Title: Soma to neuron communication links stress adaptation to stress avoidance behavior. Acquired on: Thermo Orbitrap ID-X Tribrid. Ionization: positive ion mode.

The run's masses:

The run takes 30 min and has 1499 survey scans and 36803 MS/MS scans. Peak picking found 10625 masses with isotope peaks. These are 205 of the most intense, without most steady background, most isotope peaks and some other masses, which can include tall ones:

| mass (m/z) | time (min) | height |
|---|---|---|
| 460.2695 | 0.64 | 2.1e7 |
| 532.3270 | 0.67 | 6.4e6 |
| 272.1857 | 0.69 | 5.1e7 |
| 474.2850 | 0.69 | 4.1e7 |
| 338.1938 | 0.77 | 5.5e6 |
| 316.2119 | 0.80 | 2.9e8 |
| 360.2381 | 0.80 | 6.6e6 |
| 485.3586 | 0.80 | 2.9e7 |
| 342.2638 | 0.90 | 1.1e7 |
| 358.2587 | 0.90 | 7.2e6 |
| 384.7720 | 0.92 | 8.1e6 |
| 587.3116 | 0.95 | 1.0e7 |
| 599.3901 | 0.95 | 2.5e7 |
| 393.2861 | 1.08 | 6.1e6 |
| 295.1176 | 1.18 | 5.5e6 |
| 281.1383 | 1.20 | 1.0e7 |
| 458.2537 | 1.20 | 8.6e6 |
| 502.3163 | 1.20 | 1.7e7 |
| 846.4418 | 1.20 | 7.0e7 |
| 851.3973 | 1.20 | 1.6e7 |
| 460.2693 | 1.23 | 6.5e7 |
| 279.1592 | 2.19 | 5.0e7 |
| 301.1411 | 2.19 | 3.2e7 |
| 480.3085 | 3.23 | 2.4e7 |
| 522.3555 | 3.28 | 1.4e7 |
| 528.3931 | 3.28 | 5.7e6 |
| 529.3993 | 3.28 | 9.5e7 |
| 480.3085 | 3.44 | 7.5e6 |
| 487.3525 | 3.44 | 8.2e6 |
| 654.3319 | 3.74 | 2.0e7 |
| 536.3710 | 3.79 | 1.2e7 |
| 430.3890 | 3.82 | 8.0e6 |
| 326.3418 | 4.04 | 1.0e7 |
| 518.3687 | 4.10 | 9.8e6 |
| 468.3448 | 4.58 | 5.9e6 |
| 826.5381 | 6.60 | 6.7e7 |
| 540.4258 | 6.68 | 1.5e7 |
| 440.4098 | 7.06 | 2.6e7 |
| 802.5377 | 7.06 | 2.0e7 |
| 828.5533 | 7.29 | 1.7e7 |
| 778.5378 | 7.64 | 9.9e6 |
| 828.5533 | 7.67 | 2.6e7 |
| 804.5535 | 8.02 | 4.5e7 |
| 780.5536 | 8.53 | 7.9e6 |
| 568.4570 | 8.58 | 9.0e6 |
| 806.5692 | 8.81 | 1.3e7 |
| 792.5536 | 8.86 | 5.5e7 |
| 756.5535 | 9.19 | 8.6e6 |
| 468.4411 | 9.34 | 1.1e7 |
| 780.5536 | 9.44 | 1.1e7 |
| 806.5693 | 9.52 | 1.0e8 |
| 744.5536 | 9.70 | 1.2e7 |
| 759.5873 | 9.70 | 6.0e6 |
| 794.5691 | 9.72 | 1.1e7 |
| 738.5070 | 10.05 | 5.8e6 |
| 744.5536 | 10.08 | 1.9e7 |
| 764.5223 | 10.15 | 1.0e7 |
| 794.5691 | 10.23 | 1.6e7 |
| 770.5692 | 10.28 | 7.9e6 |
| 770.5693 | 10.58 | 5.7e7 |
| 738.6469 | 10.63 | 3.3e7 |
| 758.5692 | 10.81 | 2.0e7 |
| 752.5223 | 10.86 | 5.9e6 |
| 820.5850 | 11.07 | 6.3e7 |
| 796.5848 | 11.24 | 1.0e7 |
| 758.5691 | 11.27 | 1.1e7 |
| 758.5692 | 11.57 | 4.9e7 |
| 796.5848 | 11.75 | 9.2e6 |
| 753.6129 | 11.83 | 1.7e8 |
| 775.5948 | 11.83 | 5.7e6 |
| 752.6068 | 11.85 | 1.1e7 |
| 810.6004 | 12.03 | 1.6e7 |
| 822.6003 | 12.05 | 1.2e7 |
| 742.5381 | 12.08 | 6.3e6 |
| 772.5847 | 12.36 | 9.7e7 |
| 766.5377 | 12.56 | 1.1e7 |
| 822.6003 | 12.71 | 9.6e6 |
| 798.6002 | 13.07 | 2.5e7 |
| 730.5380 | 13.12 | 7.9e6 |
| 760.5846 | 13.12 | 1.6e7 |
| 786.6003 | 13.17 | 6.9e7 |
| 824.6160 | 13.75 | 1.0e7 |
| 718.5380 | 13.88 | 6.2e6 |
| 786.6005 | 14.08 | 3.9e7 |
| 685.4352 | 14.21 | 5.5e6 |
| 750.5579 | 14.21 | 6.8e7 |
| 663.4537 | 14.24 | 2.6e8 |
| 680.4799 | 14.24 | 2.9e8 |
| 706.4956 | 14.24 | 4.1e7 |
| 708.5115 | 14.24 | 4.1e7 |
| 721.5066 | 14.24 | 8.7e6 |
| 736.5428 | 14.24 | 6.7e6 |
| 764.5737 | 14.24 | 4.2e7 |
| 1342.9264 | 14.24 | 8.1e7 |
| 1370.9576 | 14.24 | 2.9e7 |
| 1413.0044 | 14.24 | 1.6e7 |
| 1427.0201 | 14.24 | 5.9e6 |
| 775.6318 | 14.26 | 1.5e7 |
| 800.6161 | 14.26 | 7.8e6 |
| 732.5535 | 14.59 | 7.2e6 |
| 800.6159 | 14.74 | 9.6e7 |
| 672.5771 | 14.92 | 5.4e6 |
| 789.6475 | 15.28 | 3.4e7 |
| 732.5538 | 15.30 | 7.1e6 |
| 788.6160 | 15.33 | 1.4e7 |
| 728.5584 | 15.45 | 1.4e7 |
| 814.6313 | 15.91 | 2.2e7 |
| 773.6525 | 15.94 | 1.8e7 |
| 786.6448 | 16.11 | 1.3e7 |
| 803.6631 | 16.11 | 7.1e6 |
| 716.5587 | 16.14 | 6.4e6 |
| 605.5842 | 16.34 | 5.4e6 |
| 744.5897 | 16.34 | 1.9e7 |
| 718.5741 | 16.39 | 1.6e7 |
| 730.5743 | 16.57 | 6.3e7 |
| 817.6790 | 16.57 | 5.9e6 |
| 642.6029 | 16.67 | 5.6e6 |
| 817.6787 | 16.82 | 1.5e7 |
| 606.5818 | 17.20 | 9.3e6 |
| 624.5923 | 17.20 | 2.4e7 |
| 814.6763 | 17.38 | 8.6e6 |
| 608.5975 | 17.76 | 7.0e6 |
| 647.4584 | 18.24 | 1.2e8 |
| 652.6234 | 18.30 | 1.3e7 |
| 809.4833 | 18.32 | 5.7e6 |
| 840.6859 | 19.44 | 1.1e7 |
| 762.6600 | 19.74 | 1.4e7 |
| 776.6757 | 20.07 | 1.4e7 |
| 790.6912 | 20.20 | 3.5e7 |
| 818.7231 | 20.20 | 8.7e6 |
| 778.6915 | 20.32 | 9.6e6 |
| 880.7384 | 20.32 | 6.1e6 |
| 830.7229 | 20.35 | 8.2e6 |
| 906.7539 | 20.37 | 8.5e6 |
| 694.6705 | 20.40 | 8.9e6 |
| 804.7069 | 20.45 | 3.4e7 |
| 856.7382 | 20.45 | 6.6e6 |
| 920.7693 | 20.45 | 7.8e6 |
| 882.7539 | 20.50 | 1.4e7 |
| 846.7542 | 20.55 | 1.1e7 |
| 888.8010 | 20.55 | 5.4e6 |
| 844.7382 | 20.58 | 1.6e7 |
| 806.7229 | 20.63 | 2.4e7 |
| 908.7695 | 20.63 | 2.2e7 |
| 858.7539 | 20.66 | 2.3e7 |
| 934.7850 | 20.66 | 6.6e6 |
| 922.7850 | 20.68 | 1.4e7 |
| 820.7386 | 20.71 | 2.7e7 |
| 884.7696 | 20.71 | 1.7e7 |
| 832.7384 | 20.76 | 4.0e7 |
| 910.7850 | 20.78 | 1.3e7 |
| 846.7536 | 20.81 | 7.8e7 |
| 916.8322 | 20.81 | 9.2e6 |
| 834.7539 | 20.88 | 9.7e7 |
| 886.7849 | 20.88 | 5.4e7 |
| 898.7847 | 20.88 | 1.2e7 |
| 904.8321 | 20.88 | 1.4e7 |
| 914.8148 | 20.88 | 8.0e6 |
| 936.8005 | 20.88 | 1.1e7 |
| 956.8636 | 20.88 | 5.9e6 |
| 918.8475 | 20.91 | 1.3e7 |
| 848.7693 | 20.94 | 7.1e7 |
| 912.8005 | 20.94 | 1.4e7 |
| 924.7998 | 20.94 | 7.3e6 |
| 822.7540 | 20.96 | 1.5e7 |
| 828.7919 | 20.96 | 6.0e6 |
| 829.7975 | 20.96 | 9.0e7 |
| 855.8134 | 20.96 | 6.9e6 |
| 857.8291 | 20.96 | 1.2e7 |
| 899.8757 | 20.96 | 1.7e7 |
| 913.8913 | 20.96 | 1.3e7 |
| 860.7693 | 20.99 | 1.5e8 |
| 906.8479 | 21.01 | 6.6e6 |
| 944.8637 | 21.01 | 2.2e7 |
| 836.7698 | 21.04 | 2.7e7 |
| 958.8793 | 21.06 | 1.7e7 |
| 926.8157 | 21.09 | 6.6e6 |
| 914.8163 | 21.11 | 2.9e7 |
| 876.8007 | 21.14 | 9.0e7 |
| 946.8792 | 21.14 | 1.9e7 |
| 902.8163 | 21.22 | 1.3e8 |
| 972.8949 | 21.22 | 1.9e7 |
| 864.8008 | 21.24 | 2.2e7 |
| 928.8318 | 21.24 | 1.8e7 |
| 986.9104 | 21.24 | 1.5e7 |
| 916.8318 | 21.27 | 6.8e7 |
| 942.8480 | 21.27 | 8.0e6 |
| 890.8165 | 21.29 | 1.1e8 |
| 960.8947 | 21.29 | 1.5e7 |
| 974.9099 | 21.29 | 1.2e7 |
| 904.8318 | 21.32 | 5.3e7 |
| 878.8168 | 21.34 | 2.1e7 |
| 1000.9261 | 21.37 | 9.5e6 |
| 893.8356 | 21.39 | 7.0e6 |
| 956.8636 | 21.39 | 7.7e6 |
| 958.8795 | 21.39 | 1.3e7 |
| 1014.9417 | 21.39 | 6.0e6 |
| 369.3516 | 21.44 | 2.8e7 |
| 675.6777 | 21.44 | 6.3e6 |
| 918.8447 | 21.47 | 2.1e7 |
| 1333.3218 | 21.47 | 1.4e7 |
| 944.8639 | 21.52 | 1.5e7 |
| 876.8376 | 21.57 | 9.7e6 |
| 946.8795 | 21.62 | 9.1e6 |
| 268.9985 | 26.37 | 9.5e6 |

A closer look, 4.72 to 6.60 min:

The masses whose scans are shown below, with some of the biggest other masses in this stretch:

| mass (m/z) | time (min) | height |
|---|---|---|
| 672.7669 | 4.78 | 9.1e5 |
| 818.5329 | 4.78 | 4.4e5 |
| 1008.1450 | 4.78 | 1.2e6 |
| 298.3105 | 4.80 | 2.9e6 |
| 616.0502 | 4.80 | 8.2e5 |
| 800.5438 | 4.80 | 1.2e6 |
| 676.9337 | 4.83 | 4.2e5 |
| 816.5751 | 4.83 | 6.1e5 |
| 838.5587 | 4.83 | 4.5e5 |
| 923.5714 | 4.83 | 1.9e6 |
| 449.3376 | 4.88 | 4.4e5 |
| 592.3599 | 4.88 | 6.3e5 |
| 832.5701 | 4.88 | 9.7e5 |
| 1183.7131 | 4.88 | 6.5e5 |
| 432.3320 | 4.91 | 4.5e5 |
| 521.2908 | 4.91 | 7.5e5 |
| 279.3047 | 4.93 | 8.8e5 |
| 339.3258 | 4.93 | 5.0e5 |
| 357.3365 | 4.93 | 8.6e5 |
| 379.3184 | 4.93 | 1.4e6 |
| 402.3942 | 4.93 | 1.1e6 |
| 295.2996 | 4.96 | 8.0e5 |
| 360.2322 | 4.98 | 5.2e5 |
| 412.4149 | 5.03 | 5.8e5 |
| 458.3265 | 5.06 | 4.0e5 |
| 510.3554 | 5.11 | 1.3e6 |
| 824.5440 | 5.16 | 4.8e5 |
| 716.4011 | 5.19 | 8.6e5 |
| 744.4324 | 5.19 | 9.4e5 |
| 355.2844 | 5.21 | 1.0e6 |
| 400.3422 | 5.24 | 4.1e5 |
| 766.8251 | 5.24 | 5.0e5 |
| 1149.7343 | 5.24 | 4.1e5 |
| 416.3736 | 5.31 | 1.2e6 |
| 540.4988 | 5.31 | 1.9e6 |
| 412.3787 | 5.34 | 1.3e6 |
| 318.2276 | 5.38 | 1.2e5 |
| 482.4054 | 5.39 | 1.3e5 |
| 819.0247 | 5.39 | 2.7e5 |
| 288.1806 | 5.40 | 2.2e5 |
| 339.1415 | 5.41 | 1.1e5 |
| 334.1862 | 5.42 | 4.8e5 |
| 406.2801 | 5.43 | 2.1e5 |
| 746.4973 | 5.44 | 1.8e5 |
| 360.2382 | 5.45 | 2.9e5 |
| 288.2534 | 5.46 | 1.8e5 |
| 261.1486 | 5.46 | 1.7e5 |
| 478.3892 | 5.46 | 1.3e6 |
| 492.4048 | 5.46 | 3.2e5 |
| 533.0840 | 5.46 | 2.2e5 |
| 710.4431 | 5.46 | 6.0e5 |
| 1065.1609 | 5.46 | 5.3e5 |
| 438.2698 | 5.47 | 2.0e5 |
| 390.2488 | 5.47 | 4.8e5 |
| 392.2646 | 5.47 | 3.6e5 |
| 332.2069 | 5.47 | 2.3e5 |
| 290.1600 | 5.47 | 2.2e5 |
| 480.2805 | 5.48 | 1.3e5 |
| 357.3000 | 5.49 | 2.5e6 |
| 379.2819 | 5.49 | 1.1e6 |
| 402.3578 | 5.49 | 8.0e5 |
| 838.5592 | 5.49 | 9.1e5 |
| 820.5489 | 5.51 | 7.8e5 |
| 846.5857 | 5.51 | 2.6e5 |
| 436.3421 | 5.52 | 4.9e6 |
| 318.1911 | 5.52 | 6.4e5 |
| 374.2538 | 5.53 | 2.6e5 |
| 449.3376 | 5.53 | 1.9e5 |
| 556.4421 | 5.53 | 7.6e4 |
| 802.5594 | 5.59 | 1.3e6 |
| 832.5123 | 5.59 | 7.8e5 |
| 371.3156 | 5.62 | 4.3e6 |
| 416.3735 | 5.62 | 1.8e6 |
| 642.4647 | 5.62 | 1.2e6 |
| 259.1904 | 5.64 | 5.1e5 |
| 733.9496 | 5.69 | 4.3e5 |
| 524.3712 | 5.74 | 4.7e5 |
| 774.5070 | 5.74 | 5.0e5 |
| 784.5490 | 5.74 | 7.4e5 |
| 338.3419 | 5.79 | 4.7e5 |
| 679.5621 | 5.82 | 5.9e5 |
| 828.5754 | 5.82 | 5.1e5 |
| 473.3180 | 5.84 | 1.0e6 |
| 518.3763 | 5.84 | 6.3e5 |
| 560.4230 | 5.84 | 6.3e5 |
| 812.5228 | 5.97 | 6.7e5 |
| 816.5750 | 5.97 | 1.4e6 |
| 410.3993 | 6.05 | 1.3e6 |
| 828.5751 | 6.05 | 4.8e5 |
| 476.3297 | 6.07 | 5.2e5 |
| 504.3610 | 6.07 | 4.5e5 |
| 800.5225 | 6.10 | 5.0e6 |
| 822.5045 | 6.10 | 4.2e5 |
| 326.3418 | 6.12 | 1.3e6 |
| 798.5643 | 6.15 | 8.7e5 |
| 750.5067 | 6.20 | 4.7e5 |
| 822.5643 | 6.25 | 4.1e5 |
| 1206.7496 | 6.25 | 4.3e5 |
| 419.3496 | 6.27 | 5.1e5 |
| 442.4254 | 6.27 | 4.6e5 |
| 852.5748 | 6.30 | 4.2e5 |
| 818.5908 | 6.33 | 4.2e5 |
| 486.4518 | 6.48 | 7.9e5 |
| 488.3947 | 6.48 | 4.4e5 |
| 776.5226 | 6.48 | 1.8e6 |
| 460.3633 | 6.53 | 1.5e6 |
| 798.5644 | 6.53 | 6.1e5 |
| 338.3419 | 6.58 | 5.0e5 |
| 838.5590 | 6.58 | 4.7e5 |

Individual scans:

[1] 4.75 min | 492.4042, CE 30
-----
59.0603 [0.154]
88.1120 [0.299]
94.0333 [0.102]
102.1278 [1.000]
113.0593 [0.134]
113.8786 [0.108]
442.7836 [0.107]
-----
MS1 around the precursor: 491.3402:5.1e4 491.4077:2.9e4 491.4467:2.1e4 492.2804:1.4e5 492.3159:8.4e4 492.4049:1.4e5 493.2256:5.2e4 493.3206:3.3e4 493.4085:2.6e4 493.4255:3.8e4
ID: Ion formula probably C30H54NO4+. (p = 0.65) The spectrum may be mixed.
Peak formulas, by exact mass:
  113.0593: C6H9O2+
  102.1278: C6H16N+
  88.1120: C5H14N+

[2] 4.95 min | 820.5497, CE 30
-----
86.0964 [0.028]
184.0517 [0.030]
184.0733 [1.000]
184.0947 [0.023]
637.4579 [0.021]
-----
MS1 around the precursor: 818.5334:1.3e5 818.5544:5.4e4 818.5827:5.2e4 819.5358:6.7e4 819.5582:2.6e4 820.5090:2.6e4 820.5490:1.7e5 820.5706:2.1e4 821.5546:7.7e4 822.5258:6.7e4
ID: Likely the lipid PC 38:7;O (C46H78NO9P, [M+H]+). (p = 0.89).
Peak formulas, by exact mass:
  184.0733: C5H15NO4P+

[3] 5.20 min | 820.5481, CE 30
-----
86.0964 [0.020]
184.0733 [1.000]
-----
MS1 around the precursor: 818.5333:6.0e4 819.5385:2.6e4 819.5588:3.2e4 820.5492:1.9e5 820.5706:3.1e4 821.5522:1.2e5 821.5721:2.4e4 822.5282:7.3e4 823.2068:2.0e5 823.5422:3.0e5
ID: Likely the lipid PC 38:7;O (C46H78NO9P, [M+H]+). (p = 0.89).
Peak formulas, by exact mass:
  184.0733: C5H15NO4P+

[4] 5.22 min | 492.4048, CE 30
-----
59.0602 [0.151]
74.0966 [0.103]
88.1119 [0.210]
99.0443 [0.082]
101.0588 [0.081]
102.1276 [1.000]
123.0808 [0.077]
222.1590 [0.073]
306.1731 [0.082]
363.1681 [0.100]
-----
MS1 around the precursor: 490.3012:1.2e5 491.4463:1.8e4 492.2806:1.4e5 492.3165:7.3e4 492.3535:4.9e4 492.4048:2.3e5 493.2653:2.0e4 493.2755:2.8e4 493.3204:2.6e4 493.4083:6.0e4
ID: Ion formula probably C30H54NO4+. (p = 0.80) The spectrum may be mixed.
Peak formulas, by exact mass:
  123.0808: C8H11O+
  101.0588: C5H9O2+
  99.0443: C5H7O2+

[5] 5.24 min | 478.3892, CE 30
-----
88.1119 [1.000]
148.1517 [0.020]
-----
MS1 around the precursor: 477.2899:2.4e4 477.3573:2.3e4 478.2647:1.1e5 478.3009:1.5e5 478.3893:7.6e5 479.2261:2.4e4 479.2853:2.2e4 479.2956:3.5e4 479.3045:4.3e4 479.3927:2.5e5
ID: Ion formula probably C29H52NO4+. (p = 0.85). Likely class: Steroids and steroid derivatives.
Peak formulas, by exact mass:
  88.1119: C5H14N+

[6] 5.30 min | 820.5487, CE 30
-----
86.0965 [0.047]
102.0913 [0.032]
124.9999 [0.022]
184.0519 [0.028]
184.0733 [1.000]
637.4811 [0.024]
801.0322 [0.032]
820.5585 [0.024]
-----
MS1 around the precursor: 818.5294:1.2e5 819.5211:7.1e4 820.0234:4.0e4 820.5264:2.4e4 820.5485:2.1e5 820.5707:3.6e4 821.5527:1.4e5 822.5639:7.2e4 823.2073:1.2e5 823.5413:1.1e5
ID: Likely the lipid PC 38:7;O (C46H78NO9P, [M+H]+). (p = 0.87).
Peak formulas, by exact mass:
  184.0733: C5H15NO4P+
  86.0965: C5H12N+

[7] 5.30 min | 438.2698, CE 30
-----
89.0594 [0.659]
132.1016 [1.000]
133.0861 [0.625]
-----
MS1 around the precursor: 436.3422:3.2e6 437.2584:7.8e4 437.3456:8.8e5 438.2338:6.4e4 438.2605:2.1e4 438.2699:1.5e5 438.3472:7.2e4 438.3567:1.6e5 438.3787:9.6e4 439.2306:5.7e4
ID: Ion formula probably C20H40NO9+. This ion alone may not settle the call. (p = 0.63) The spectrum may be mixed.
Peak formulas, by exact mass:
  133.0861: C6H13O3+
  132.1016: C6H14NO2+
  89.0594: C4H9O2+

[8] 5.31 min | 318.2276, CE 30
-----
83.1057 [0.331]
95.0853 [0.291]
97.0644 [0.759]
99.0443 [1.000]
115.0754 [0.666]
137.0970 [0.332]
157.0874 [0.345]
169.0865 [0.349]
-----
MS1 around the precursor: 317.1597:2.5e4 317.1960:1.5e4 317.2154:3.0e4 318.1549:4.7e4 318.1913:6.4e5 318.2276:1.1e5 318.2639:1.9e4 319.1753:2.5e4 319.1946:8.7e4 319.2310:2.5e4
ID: The ion is C16H32NO5+. This scan alone may not settle the call. (p = 0.93) The spectrum may be mixed.
Peak formulas, by exact mass:
  169.0865: C9H13O3+
  157.0874: C11H11N+•
  115.0754: C6H11O2+
  99.0443: C5H7O2+
  97.0644: C6H9O+
  95.0853: C7H11+

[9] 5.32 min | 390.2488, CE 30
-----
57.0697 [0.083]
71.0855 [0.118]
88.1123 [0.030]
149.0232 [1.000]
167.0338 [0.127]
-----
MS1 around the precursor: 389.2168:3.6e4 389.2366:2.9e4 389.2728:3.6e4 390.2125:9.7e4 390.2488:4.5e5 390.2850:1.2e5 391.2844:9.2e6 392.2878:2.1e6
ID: Low-mass fragments fit 71.0855 C5H11+, 57.0697 C4H9+.

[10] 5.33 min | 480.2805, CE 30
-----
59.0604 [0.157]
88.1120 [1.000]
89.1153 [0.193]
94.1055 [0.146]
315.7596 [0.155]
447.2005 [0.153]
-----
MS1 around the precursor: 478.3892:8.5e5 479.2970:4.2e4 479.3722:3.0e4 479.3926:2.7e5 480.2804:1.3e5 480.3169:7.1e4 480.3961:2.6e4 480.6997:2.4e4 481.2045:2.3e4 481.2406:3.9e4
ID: Low-mass fragments fit 88.1120 C5H14N+, 59.0604 C2H7N2+. The spectrum may be mixed.

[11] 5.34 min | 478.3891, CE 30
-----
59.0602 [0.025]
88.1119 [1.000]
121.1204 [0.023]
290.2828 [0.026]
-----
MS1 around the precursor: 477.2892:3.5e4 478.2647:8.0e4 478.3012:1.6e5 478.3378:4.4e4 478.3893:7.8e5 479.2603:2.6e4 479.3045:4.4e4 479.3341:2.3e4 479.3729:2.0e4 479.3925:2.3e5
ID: The ion is C29H52NO4+. (p = 0.93). Likely class: Steroids and steroid derivatives.
Peak formulas, by exact mass:
  88.1119: C5H14N+

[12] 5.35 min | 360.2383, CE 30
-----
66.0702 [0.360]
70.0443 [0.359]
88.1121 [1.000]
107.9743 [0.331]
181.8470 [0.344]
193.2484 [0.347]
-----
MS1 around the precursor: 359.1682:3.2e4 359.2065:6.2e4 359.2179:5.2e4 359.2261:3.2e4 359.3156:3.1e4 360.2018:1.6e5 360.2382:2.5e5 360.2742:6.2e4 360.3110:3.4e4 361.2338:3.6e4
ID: The ion is C18H34NO6+. This scan alone may not settle the call. Much of the strong signal is not assigned to this ion. The spectrum may be mixed.

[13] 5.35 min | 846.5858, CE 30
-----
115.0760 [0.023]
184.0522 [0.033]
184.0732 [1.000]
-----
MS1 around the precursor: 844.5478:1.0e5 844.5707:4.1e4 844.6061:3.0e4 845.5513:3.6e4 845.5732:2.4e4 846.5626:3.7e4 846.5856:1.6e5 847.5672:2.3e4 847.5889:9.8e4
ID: Ion formula probably C45H85NO11P+. This scan alone may not settle the call. (p = 0.70).
Peak formulas, by exact mass:
  184.0732: C5H15NO4P+

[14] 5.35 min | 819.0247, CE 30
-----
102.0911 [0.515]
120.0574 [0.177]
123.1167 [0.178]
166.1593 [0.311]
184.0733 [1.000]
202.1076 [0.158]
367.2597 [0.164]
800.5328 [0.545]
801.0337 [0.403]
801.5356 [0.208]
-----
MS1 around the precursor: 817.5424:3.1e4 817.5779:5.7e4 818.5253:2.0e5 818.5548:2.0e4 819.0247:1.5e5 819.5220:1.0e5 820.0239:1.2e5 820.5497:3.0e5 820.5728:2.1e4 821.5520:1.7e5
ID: Low-mass fragments fit 166.1593 C11H20N+, 123.1167 C9H15+, 102.0911 C5H12NO+. The spectrum may be mixed.

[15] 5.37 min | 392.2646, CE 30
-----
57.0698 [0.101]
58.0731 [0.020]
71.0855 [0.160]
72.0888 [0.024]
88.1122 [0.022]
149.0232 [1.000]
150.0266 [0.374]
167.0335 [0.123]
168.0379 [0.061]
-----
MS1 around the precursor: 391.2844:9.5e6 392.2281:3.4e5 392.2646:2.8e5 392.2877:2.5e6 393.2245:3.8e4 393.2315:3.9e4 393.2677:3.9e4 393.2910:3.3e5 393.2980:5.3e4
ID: Ion formula probably C19H38NO7+. This ion alone may not settle the call. (p = 0.53) The spectrum may be mixed.
Peak formulas, by exact mass:
  167.0335: C8H7O4+
  149.0232: C8H5O3+
  71.0855: C5H11+
  57.0698: C4H9+

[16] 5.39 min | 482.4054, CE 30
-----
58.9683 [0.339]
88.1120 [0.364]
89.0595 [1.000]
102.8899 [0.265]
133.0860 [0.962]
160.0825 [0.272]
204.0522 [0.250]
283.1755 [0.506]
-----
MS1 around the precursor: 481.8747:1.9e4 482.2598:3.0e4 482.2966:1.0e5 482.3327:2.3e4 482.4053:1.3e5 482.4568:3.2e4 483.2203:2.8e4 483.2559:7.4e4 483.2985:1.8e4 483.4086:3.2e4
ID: The ion is C25H56NO7+. (p = 0.98). Likely class: Organooxygen compounds.
Peak formulas, by exact mass:
  283.1755: C12H27O7+

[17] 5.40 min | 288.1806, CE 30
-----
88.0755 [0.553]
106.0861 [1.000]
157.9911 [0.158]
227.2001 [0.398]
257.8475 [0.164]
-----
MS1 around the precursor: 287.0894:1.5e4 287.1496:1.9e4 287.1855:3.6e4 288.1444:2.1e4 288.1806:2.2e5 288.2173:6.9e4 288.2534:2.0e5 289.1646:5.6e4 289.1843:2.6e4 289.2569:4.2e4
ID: The ion is C14H26NO5+. This scan alone may not settle the call. (p = 0.95) The spectrum may be mixed.
Peak formulas, by exact mass:
  106.0861: C4H12NO2+
  88.0755: C4H10NO+

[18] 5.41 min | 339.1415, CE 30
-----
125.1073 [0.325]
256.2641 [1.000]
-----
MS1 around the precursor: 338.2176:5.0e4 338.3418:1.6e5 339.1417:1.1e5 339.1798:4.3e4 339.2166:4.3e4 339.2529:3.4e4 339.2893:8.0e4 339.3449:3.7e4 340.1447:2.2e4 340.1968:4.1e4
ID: The ion is C15H24NaO7+. This ion alone may not settle the call. The spectrum may be mixed.

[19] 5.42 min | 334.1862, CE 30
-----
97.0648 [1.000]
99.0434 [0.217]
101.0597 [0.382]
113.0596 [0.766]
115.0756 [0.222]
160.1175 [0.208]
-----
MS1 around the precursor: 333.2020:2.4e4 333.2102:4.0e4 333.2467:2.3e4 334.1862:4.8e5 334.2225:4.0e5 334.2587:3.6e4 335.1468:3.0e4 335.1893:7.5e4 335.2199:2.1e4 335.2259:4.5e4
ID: Likely formula C15H24O7 ([M+NH4]+, ion C15H28NO7+). (p = 0.78).
Peak formulas, by exact mass:
  115.0756: C6H11O2+
  113.0596: C6H9O2+
  101.0597: C5H9O2+
  99.0434: C5H7O2+
  97.0648: C6H9O+

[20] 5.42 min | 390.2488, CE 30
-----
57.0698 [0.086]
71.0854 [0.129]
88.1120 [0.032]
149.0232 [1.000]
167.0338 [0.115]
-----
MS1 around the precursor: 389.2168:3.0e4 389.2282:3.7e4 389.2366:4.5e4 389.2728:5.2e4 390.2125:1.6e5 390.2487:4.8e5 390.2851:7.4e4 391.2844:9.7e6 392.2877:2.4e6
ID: Low-mass fragments fit 71.0854 C5H11+, 57.0698 C4H9+.

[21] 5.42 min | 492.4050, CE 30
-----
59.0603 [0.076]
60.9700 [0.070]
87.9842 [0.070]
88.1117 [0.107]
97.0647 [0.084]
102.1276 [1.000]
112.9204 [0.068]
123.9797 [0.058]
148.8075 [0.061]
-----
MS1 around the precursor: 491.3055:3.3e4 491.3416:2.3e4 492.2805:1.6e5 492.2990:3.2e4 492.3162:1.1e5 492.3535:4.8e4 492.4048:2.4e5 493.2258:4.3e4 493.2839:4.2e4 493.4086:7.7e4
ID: Ion formula probably C30H54NO4+. (p = 0.65) The spectrum may be mixed.
Peak formulas, by exact mass:
  102.1276: C6H16N+
  97.0647: C6H9O+
  88.1117: C5H14N+

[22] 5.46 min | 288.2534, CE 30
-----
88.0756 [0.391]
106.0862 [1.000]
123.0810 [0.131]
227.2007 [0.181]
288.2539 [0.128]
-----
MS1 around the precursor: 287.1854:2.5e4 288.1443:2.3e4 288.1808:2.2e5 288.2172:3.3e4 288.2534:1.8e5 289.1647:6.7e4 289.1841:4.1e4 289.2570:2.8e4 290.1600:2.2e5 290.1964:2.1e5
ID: Lauryl diethanolamide, CCCCCCCCCCCC(=O)N(CCO)CCO or a close isomer (C16H33NO3, [M+H]+). (p = 0.99). Likely class: Fatty Acyls.
Candidates for C16H33NO3 [M+H]+, with the chance of each:
  Lauryl diethanolamide, CCCCCCCCCCCC(=O)N(CCO)CCO, p=16%
  none of these, p=84%
Peak formulas, by exact mass:
  288.2539: C16H34NO3+ precursor
  227.2007: C14H27O2+ (C2H7NO lost)
  123.0810: C8H11O+
  106.0862: C4H12NO2+
  88.0756: C4H10NO+

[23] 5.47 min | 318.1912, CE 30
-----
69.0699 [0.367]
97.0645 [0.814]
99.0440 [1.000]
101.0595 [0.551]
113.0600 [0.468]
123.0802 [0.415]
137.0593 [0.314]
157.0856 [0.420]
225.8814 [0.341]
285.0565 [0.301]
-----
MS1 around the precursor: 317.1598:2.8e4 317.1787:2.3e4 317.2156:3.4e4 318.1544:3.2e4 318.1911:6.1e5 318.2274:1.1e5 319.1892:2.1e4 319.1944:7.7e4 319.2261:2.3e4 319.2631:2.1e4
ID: Ion formula probably C15H28NO6+. (p = 0.87).
Peak formulas, by exact mass:
  157.0856: C8H13O3+
  137.0593: C8H9O2+
  123.0802: C8H11O+
  113.0600: C6H9O2+
  101.0595: C5H9O2+
  99.0440: C5H7O2+
  97.0645: C6H9O+
  69.0699: C5H9+

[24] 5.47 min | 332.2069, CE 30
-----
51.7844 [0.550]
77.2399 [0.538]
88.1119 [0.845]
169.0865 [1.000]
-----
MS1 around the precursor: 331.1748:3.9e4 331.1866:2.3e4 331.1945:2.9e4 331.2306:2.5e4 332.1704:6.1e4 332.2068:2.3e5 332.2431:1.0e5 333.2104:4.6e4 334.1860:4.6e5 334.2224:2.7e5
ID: The ion is C16H30NO6+. This scan alone may not settle the call. (p = 0.90).
Peak formulas, by exact mass:
  169.0865: C9H13O3+
  88.1119: C5H14N+

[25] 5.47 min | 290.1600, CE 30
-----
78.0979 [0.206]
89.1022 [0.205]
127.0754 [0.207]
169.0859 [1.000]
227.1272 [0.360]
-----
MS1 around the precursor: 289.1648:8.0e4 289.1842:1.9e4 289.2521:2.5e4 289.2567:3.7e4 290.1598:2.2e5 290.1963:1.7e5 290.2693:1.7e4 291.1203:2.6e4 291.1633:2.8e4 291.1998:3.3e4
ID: Ion formula probably C13H24NO6+. (p = 0.79).
Candidates for C13H23NO6 [M+H]+, with the chance of each:
  diethyl 2-[(2S)-4-methyl-1-nitropentan-2-yl]propanedioate, CCOC(=O)C(C(=O)OCC)C(CC(C)C)C[N+](=O)[O-], p=18%
  none of these, p=82%
Peak formulas, by exact mass:
  227.1272: C12H19O4+ (CH5NO2 lost)
  169.0859: C9H13O3+
  127.0754: C7H11O2+

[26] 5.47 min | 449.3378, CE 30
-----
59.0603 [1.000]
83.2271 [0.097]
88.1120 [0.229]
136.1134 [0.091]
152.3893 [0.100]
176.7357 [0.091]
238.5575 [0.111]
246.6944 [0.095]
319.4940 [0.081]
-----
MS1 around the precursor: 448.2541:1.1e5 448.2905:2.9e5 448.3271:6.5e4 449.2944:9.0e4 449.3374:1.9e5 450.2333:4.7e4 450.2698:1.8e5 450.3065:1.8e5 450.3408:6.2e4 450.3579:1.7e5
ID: Ion formula probably C26H45N2O4+. This scan alone may not settle the call. (p = 0.86).
Peak formulas, by exact mass:
  88.1120: C5H14N+
  59.0603: C2H7N2+

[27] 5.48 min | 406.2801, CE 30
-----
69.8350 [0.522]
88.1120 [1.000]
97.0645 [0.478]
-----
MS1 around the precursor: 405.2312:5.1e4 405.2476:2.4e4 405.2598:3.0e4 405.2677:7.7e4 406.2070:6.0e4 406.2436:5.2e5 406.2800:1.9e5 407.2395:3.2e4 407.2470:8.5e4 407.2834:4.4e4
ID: Ion formula probably C20H40NO7+. This ion alone may not settle the call. (p = 0.80) The spectrum may be mixed.
Peak formulas, by exact mass:
  97.0645: C6H9O+
  88.1120: C5H14N+

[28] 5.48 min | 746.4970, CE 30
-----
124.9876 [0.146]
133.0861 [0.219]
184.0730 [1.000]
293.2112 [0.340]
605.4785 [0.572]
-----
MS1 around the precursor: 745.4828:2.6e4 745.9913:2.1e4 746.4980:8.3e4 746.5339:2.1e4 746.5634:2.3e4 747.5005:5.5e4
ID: Ion formula probably C39H73NO10P+. (p = 0.80). Likely class: Glycerophospholipids.
Peak formulas, by exact mass:
  605.4785: C37H65O6+
  293.2112: C18H29O3+
  184.0730: C5H15NO4P+

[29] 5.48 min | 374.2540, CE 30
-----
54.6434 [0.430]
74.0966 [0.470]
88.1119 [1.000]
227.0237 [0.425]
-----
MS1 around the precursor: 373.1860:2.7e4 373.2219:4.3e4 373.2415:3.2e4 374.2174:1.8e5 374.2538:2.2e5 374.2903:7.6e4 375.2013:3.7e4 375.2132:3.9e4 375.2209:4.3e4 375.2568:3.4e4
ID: Ion formula probably C19H36NO6+. This scan alone may not settle the call. (p = 0.88) The spectrum may be mixed.
Peak formulas, by exact mass:
  88.1119: C5H14N+
  74.0966: C4H12N+

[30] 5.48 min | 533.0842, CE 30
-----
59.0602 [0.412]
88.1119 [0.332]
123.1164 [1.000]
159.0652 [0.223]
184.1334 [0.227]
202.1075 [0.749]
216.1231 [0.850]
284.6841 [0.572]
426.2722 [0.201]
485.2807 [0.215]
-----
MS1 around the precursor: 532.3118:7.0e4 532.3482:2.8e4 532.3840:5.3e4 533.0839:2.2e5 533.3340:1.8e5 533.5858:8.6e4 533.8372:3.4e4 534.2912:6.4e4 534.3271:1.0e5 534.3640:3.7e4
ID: Low-mass fragments fit 159.0652 C7H11O4+, 123.1164 C9H15+, 88.1119 C5H14N+, 59.0602 C2H7N2+. The spectrum may be mixed.

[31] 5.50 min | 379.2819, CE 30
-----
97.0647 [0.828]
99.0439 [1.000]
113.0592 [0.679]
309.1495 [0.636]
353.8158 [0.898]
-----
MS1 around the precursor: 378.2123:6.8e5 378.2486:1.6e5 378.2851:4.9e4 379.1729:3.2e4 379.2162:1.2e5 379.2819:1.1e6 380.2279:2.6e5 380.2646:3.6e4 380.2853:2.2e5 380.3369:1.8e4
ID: Likely formula C21H40O4 ([M+Na]+, ion C21H40NaO4+). (p = 0.92). Likely class: Fatty Acyls. This ion alone may not settle the call.
Peak formulas, by exact mass:
  113.0592: C6H9O2+
  99.0439: C5H7O2+
  97.0647: C6H9O+

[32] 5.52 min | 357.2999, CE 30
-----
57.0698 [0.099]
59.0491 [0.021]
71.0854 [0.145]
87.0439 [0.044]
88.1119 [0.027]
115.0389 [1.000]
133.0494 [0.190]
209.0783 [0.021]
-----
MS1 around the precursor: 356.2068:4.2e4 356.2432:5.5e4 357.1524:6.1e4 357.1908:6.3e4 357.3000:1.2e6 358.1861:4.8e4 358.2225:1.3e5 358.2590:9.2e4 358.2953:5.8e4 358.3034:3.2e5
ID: Appears at about the same time as scan 31, and the two masses fit one molecule, C21H40O4, as [M+Na]+ there and [M+H]+ here. So this ion is probably C21H41O4+.
Candidates for C21H40O4 [M+H]+, with the chance of each:
  bis(2-ethylhexyl) pentanedioate, CCCCC(CC)COC(=O)CCCC(=O)OCC(CC)CCCC, p=14%
  bis(2-ethylhexyl) 2-methylbutanedioate, CCCCC(CC)COC(=O)CC(C)C(=O)OCC(CC)CCCC, p=3%
  none of these, p=83%
Peak formulas, by exact mass:
  133.0494: C5H9O4+
  115.0389: C5H7O3+
  87.0439: C4H7O2+
  71.0854: C5H11+
  57.0698: C4H9+

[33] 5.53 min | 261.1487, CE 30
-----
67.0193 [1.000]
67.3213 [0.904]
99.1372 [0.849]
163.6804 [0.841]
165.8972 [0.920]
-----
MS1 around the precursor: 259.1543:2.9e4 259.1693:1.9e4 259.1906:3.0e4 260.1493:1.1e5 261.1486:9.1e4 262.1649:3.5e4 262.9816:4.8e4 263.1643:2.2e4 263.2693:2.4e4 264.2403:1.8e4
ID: Ion formula probably C16H21O3+. This ion alone may not settle the call. Much of the strong signal is not assigned to this ion.

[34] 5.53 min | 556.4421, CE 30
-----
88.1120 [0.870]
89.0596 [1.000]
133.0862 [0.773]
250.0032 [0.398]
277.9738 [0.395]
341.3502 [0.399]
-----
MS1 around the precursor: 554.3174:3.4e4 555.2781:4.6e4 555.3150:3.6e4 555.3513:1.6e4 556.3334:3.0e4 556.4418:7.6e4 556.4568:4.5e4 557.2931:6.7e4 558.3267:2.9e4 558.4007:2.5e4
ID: Ion formula probably C28H62NO9+. (p = 0.71).
Peak formulas, by exact mass:
  133.0862: C6H13O3+
  89.0596: C4H9O2+

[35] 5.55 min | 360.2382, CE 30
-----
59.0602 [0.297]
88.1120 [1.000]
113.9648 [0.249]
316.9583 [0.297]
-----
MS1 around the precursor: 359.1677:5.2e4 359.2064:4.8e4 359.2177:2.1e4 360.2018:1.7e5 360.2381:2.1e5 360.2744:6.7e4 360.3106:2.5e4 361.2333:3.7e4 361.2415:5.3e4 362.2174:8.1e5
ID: The ion is C18H34NO6+. This ion alone may not settle the call. (p = 0.96).
Peak formulas, by exact mass:
  88.1120: C5H14N+

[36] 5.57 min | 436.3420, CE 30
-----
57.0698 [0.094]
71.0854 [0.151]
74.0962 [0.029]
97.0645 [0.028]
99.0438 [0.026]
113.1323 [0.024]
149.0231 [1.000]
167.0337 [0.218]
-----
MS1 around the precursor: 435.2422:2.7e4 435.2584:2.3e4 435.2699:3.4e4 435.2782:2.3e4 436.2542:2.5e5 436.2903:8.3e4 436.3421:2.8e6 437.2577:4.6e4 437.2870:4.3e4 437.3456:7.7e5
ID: Likely formula C26H42O4 ([M+NH4]+, ion C26H46NO4+). (p = 0.97). Likely class: Benzene and substituted derivatives.
Peak formulas, by exact mass:
  167.0337: C8H7O4+
  149.0231: C8H5O3+
  71.0854: C5H11+
  57.0698: C4H9+

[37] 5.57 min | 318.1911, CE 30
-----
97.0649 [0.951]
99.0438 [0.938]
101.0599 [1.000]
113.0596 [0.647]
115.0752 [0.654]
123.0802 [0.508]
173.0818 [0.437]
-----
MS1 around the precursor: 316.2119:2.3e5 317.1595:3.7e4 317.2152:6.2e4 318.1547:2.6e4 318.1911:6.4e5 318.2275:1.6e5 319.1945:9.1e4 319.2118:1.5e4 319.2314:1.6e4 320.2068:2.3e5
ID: Ion formula probably C15H28NO6+. (p = 0.87).
Peak formulas, by exact mass:
  123.0802: C8H11O+
  115.0752: C6H11O2+
  113.0596: C6H9O2+
  101.0599: C5H9O2+
  99.0438: C5H7O2+
  97.0649: C6H9O+

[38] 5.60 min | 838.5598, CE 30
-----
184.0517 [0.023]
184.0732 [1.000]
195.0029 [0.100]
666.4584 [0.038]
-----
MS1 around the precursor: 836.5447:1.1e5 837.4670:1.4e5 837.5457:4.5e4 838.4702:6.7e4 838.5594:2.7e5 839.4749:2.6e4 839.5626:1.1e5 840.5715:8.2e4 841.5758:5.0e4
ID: The ion is C46H81NO10P+. (p = 0.97). Likely class: Glycerophospholipids.
Peak formulas, by exact mass:
  184.0732: C5H15NO4P+

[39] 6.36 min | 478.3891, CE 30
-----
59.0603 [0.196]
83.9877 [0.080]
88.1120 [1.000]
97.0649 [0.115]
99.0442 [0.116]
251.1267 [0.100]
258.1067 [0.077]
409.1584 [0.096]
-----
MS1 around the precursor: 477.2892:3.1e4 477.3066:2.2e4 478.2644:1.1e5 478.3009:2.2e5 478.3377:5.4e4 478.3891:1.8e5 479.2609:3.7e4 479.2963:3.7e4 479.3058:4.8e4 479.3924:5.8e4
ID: Ion formula probably C29H52NO4+. (p = 0.76) The spectrum may be mixed.
Peak formulas, by exact mass:
  251.1267: C14H19O4+
  99.0442: C5H7O2+
  97.0649: C6H9O+
  88.1120: C5H14N+

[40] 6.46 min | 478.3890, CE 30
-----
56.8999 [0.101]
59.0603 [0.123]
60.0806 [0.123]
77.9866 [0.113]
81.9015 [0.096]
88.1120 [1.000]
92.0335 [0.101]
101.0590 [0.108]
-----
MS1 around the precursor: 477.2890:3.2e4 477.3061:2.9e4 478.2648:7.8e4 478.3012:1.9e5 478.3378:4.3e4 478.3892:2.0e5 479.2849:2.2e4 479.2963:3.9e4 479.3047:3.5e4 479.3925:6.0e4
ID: Ion formula probably C29H52NO4+. (p = 0.82) Likely class: Steroids and steroid derivatives. The spectrum may be mixed.
Peak formulas, by exact mass:
  101.0590: C5H9O2+
  92.0335: C2H6NO3+
  88.1120: C5H14N+
  60.0806: C3H10N+

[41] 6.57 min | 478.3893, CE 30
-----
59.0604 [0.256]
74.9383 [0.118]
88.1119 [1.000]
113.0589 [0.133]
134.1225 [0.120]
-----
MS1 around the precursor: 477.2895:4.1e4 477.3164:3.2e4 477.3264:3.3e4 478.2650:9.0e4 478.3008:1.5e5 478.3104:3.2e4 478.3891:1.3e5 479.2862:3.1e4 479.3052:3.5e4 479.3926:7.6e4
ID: Ion formula probably C29H52NO4+. (p = 0.53) Likely class: Steroids and steroid derivatives. The spectrum may be mixed.
Peak formulas, by exact mass:
  113.0589: C6H9O2+
  88.1119: C5H14N+

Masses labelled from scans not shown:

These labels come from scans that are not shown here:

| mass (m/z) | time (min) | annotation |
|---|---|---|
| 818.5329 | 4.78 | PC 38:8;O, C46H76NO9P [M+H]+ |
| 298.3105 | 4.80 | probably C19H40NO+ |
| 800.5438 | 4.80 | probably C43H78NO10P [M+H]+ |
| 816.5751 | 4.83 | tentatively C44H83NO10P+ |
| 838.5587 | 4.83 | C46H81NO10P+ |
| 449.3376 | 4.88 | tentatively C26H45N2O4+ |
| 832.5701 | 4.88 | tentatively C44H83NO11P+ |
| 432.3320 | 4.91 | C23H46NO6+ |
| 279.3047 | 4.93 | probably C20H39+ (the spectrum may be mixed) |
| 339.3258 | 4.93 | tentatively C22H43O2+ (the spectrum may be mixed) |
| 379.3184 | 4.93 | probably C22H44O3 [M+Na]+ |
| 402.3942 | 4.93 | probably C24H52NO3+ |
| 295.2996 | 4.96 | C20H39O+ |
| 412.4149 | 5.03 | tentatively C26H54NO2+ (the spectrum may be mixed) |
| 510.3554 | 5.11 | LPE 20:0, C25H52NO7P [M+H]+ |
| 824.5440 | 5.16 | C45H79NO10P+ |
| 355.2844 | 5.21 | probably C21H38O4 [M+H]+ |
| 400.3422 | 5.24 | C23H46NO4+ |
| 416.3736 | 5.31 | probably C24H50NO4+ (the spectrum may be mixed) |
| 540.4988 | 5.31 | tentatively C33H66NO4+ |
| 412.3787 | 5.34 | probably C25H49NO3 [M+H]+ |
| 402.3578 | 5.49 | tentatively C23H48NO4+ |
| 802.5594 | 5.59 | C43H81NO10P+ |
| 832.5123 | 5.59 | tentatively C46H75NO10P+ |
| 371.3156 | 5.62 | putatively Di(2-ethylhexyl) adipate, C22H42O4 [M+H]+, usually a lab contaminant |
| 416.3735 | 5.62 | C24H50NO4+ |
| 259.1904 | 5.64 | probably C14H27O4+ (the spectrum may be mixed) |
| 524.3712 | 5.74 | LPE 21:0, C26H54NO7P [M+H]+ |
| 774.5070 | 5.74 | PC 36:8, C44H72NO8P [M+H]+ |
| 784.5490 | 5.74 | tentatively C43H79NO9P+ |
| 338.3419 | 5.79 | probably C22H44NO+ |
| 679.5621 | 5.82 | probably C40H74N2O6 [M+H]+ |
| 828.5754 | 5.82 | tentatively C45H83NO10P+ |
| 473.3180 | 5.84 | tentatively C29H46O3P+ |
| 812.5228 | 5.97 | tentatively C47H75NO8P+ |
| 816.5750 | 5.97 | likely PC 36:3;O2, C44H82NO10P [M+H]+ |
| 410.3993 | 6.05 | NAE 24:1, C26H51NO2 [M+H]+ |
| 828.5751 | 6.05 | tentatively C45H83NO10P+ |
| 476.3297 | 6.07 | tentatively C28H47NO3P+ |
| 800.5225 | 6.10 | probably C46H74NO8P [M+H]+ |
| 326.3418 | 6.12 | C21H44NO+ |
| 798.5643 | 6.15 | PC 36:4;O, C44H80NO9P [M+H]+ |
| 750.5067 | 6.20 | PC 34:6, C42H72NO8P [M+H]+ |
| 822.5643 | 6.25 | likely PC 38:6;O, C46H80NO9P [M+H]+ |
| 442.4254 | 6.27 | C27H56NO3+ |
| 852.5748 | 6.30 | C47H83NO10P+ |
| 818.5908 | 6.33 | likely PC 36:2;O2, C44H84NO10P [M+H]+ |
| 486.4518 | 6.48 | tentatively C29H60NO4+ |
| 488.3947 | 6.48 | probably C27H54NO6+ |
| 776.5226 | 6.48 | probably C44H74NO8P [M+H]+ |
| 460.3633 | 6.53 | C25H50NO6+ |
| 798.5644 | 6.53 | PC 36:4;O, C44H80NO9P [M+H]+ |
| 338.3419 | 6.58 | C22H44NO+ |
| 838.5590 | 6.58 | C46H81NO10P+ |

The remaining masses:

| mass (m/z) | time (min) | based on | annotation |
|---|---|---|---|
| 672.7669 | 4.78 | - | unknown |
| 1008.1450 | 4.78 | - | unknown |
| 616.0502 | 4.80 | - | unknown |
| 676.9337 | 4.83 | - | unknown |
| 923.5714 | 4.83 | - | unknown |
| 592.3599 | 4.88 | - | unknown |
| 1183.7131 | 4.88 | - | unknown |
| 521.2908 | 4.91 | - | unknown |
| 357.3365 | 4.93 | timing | probably [M+H]+ of the molecule that gives 379.3184 (C22H44O3) |
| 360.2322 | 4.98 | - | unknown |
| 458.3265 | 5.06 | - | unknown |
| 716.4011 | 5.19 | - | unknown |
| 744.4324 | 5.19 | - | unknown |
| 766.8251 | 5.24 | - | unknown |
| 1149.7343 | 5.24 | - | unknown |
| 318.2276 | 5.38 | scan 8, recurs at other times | probably C16H32NO5+ (the spectrum may be mixed) (perhaps background, or a peak's tail) |
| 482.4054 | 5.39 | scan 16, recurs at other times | C25H56NO7+ (perhaps background, or a peak's tail) |
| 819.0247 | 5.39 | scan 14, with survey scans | probably an isotope peak of 818.5242 |
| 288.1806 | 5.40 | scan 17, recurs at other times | probably C14H26NO5+ (the spectrum may be mixed) (perhaps background, or a peak's tail) |
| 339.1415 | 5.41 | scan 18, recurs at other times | probably C15H24NaO7+ (the spectrum may be mixed) (perhaps background, or a peak's tail) |
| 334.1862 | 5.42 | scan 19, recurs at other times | probably C15H24O7 [M+NH4]+ (perhaps background, or a peak's tail) |
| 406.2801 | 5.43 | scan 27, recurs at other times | tentatively C20H40NO7+ (the spectrum may be mixed) (perhaps background, or a peak's tail) |
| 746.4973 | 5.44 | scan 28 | tentatively C39H73NO10P+ |
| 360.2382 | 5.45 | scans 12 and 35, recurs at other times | probably C18H34NO6+ (the spectrum may be mixed) (perhaps background, or a peak's tail) |
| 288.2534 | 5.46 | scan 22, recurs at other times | Lauryl diethanolamide or an isomer, C16H33NO3 [M+H]+, usually a lab contaminant (perhaps background, or a peak's tail) |
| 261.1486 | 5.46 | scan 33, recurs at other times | tentatively C16H21O3+ (the spectrum may be mixed) (perhaps background, or a peak's tail) |
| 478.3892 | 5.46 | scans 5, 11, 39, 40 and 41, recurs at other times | tentatively C29H52NO4+ (perhaps background, or a peak's tail) |
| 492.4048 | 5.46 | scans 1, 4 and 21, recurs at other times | tentatively C30H54NO4+ (the spectrum may be mixed) (perhaps background, or a peak's tail) |
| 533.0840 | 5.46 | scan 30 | unknown |
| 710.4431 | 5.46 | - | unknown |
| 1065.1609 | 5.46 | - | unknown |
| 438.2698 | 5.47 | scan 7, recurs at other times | tentatively C20H40NO9+ (the spectrum may be mixed) (perhaps background, or a peak's tail) |
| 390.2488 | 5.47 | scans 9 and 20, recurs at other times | unknown (perhaps background, or a peak's tail) |
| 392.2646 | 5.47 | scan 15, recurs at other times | tentatively C19H38NO7+ (the spectrum may be mixed) (perhaps background, or a peak's tail) |
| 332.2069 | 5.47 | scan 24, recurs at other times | probably C16H30NO6+ (perhaps background, or a peak's tail) |
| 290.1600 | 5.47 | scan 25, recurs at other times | tentatively C13H24NO6+ (perhaps background, or a peak's tail) |
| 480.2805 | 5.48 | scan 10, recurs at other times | unknown (perhaps background, or a peak's tail) |
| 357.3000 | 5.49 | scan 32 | probably C21H40O4 [M+H]+ |
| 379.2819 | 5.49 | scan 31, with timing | probably [M+Na]+ of the molecule that gives 357.3000 (C21H40O4) |
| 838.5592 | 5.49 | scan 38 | C46H81NO10P+ |
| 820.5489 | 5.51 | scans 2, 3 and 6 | likely PC 38:7;O, C46H78NO9P [M+H]+ |
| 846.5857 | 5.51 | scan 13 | tentatively C45H85NO11P+ |
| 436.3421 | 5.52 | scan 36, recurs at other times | probably C26H42O4 [M+NH4]+ (perhaps background, or a peak's tail) |
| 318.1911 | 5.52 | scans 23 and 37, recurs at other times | tentatively C15H28NO6+ (perhaps background, or a peak's tail) |
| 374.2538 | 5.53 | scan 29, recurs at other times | tentatively C19H36NO6+ (the spectrum may be mixed) (perhaps background, or a peak's tail) |
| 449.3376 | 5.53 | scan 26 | tentatively C26H45N2O4+ |
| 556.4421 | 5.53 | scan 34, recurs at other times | tentatively C28H62NO9+ (perhaps background, or a peak's tail) |
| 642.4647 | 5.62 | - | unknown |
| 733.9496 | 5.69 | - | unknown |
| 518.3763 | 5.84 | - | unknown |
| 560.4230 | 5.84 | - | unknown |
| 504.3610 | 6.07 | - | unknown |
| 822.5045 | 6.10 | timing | probably [M+Na]+ of the molecule that gives 800.5225 (C46H74NO8P) |
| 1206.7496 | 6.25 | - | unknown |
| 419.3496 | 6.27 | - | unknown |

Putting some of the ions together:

- At 4.93 min, 2 masses probably come from one molecule, C22H44O3: 379.3184 [M+Na]+ and 357.3365 [M+H]+.
- At 5.49 min, 2 masses probably come from one molecule, C21H40O4: 357.3000 [M+H]+ and 379.2819 [M+Na]+.
- At 6.10 min, 2 masses probably come from one molecule, C46H74NO8P: 800.5225 [M+H]+ and 822.5045 [M+Na]+.